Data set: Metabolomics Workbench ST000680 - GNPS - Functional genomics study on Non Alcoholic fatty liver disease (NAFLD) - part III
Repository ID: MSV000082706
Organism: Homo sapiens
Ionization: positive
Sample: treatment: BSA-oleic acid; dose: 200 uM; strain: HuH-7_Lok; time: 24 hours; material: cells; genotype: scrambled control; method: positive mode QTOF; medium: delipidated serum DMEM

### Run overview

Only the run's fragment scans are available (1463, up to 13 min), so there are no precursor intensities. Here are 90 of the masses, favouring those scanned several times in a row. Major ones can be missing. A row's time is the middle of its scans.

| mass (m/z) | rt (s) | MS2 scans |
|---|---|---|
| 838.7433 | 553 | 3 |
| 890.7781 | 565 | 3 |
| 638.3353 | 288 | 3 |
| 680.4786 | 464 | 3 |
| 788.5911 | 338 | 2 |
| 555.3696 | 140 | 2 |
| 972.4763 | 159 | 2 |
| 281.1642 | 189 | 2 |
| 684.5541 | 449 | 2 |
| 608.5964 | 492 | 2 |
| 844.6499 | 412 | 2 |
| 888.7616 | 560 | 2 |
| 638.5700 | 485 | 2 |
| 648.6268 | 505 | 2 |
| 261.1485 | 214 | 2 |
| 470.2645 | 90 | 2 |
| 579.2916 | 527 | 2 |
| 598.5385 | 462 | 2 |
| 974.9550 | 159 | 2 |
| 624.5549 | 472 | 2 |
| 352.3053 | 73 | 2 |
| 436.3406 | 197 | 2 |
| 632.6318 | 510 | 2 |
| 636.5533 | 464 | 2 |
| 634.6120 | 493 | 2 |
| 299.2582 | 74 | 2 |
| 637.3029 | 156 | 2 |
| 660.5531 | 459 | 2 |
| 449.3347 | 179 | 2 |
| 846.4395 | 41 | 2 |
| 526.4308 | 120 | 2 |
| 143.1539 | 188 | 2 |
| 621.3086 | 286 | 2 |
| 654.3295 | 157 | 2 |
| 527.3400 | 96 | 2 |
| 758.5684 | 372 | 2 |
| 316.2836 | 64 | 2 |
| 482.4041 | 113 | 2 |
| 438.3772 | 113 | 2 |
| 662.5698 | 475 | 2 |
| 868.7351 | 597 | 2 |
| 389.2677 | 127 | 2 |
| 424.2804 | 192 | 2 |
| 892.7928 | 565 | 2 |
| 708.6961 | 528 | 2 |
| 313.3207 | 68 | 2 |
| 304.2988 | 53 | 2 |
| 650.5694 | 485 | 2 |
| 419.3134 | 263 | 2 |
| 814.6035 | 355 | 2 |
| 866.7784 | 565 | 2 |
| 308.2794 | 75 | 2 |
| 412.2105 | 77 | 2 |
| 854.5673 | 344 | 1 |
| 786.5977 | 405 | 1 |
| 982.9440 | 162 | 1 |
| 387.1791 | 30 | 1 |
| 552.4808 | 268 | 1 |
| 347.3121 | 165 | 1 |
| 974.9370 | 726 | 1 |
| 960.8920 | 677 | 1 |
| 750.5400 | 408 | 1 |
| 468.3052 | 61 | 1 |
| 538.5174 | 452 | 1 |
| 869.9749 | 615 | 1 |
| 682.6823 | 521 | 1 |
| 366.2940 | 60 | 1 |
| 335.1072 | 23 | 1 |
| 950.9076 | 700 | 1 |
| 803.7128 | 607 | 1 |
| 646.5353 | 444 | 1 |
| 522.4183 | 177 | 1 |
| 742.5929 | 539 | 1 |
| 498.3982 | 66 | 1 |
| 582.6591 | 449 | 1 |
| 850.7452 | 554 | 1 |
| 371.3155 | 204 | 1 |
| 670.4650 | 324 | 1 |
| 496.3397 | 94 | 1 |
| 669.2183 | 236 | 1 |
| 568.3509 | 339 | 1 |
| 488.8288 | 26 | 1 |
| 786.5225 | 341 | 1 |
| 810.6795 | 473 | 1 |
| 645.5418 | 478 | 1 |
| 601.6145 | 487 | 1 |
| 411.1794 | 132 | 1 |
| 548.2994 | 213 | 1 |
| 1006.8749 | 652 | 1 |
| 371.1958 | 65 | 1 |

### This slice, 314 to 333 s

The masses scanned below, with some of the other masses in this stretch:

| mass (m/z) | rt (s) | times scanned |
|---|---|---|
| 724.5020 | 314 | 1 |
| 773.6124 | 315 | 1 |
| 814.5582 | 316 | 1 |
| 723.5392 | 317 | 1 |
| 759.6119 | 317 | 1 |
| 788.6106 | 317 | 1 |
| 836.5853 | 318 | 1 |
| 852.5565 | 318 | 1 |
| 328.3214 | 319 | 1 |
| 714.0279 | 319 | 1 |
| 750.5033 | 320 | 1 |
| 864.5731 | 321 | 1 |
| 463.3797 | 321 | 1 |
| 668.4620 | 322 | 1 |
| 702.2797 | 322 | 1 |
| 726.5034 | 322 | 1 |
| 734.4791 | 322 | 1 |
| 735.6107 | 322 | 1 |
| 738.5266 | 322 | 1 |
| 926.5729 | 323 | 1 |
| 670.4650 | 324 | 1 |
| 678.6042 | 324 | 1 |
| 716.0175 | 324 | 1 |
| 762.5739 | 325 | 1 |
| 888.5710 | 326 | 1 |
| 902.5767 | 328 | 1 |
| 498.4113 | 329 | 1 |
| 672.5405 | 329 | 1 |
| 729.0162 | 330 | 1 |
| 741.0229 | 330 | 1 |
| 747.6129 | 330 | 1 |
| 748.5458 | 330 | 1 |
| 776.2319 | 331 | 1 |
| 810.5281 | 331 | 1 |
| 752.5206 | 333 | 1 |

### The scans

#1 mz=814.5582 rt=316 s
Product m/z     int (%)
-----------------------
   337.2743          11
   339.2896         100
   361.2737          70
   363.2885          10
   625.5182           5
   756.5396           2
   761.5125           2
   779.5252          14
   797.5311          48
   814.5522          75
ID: Neutral losses: NH3 to 797.5311, H2O + NH3 to 779.5252. Formula: undetermined. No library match.

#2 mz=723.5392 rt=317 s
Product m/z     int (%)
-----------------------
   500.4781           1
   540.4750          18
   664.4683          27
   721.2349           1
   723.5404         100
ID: Tentatively the lipid SM 34:2;O2 (C39H77N2O6P, [M+Na]+).
Peaks: 664.4683: C36H68NNaO6P+ | 723.5404: C39H77N2NaO6P+ (precursor)

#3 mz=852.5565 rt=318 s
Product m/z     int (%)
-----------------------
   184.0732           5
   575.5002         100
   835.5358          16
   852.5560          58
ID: [M+NH4]+ of PI 34:2, C43H79O13P (rule-based lipid annotation).
Peaks: 575.5002: C37H67O4+ | 835.5358: C43H80O13P+ | 852.5560: C43H83NO13P+ (precursor)

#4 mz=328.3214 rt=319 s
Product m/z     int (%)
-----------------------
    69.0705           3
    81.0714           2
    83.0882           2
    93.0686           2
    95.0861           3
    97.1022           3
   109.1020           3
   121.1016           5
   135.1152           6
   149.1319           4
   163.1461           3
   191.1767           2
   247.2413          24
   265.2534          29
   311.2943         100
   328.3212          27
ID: Likely the lipid FA 18:1 ethyl ester (C20H38O2, [M+NH4]+).
Peaks: 121.1016: C9H13+ | 149.1319: C11H17+ | 247.2413: C18H31+ | 265.2534: C18H33O+ | 311.2943: C20H39O2+ | 328.3212: C20H42NO2+ (precursor)

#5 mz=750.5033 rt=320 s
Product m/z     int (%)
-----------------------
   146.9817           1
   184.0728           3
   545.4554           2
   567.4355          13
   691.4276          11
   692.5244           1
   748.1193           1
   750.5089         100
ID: C40H74NNaO8P+; most likely C40H74NO8P as [M+Na]+. No structure assigned.
Peaks: 146.9817: C2H5NaO4P+ | 691.4276: C37H65NaO8P+ | 750.5089: C40H74NNaO8P+ (precursor)

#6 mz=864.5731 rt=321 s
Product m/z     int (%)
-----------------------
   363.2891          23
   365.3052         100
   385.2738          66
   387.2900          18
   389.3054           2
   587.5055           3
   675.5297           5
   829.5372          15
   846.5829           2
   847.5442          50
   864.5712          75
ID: Ion formula probably C48H83NO10P+.
Peaks: 363.2891: C23H39O3+ | 365.3052: C23H41O3+ | 385.2738: C25H37O3+ | 387.2900: C25H39O3+ | 829.5372: C48H78O9P+ | 847.5442: C48H80O10P+ | 864.5712: C48H83NO10P+ (precursor)

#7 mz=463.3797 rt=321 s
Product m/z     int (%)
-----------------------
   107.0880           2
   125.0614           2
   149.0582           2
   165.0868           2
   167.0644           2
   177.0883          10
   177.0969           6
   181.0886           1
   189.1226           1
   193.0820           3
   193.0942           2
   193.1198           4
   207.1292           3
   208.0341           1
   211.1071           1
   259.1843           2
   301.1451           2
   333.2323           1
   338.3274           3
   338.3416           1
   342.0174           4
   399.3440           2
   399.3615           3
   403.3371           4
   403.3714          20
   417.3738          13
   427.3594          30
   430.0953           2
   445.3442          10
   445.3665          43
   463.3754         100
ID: Ion formula C29H51O4+; adduct and structure open. This scan alone may not settle the call.

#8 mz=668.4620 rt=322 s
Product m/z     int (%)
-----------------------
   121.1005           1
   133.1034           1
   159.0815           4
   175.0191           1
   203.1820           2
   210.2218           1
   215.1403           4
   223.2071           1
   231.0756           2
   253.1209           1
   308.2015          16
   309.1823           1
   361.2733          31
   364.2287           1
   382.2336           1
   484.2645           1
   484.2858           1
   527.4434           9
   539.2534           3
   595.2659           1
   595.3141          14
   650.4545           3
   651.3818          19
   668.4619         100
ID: Tentatively the lipid PE O-32:5 (C37H66NO7P, [M+H]+).
Peaks: 308.2015: C21H26NO+ | 361.2733: C23H37O3+ | 527.4434: C35H59O3+ | 650.4545: C37H65NO6P+ | 668.4619: C37H67NO7P+ (precursor)

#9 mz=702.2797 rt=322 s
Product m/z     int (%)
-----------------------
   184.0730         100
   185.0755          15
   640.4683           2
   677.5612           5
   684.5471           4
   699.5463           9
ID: Ranked ion formulas (unconfirmed): C38H44ClF3NO6+, score 0.81. If right, neutral C38H43ClF3NO6, [M+H]+. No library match.

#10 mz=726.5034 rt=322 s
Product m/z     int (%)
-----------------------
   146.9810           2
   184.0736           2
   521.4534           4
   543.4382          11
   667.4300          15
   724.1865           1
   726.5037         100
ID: Lipid PC 30:1 (C38H74NO8P, [M+Na]+); chains and positions are not fixed.
Peaks: 146.9810: C2H5NaO4P+ | 667.4300: C35H65NaO8P+ | 726.5037: C38H74NNaO8P+ (precursor)

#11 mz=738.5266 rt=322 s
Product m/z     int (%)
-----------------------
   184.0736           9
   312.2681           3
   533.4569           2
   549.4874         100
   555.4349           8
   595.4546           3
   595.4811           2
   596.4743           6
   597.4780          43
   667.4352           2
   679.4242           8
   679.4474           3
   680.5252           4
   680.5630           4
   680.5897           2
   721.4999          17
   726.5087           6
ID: phosphatidylglycerol (or its isomer BMP); PG 32:1; C38H73O10P; [M+NH4]+. Only the total of carbons and double bonds is known.
Peaks: 549.4874: C35H65O4+ | 721.4999: C38H74O10P+

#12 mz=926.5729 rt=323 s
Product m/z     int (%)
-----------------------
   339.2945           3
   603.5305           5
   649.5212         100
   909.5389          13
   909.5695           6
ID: Ion formula probably C49H85NO13P+.

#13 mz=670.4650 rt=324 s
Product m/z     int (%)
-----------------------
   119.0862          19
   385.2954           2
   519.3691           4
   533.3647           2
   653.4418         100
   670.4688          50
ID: C40H64NO7+; most likely C40H60O7 as [M+NH4]+. No structure assigned.
Peaks: 119.0862: C9H11+ | 519.3691: C31H51O6+ | 653.4418: C40H61O7+ | 670.4688: C40H64NO7+ (precursor)

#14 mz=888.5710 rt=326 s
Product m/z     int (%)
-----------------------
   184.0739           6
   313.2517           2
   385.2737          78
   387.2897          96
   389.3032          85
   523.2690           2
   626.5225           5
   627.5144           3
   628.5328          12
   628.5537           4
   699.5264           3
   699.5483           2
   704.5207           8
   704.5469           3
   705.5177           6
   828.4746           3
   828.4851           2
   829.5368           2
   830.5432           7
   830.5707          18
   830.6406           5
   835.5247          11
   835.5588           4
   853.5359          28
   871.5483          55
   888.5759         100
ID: Ion formula probably C50H83NO10P+.
Peaks: 184.0739: C5H15NO4P+ | 385.2737: C25H37O3+ | 387.2897: C25H39O3+ | 389.3032: C25H41O3+ | 628.5537: C37H74NO6+ | 830.5707: C48H81NO8P+ | 835.5247: C50H76O8P+ | 853.5359: C50H78O9P+ | 871.5483: C50H80O10P+ | 888.5759: C50H83NO10P+ (precursor)

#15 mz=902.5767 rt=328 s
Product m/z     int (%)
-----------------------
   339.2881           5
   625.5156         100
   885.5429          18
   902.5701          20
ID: C47H85NO13P+; most likely C47H81O13P as [M+NH4]+. No structure assigned. Class: Glycerophospholipids.
Peaks: 339.2881: C21H39O3+ | 902.5701: C47H85NO13P+ (precursor)

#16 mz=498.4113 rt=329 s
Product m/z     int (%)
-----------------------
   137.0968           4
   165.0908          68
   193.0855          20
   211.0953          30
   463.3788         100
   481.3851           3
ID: Ranked ion formulas (unconfirmed): C29H56NO5+, score 0.37. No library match.

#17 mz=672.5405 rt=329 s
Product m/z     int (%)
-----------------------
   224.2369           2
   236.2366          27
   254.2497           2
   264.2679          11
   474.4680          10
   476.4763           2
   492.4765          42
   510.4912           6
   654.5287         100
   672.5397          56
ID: Likely the lipid HexCer 32:1;O2 (C38H73NO8, [M+H]+).
Peaks: 236.2366: C16H30N+ | 264.2679: C18H34N+ | 474.4680: C32H60NO+ | 492.4765: C32H62NO2+ | 654.5287: C38H72NO7+ | 672.5397: C38H74NO8+ (precursor)

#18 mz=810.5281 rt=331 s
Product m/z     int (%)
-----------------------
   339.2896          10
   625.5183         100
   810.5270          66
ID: Ion formula C44H77NO10P+; adduct and structure open. Class: Glycerophospholipids.
Peaks: 339.2896: C21H39O3+ | 810.5270: C44H77NO10P+ (precursor)

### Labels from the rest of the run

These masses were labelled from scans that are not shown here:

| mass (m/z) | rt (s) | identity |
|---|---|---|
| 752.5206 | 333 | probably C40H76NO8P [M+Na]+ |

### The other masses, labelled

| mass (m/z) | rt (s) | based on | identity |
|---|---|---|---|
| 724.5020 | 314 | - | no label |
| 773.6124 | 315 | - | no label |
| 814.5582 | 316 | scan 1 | no label |
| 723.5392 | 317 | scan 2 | tentatively SM 34:2;O2, C39H77N2O6P [M+Na]+ |
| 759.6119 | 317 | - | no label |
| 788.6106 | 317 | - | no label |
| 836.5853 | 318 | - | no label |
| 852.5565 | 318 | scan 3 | PI 34:2, C43H79O13P [M+NH4]+ |
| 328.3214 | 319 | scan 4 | likely FA 18:1 ethyl ester, C20H38O2 [M+NH4]+ |
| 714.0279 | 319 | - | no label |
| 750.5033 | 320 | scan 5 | probably C40H74NO8P [M+Na]+ |
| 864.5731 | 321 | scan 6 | tentatively C48H83NO10P+ |
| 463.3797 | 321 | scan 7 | probably C29H51O4+ |
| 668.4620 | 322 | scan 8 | tentatively PE O-32:5, C37H66NO7P [M+H]+ |
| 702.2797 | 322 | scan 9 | no label |
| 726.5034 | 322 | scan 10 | PC 30:1, C38H74NO8P [M+Na]+ |
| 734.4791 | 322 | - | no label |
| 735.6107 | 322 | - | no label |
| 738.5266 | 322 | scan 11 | PG 32:1 or its isomer BMP, C38H73O10P [M+NH4]+ |
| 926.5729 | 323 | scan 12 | tentatively C49H85NO13P+ |
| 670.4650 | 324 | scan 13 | probably C40H60O7 [M+NH4]+ |
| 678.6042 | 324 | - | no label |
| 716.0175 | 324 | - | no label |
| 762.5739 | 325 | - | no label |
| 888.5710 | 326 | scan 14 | tentatively C50H83NO10P+ |
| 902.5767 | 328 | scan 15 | probably C47H81O13P [M+NH4]+ |
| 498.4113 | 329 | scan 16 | no label |
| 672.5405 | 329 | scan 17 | likely HexCer 32:1;O2, C38H73NO8 [M+H]+ |
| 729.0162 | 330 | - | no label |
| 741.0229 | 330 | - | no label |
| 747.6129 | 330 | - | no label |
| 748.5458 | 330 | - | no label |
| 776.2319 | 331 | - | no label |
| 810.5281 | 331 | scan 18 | C44H77NO10P+ |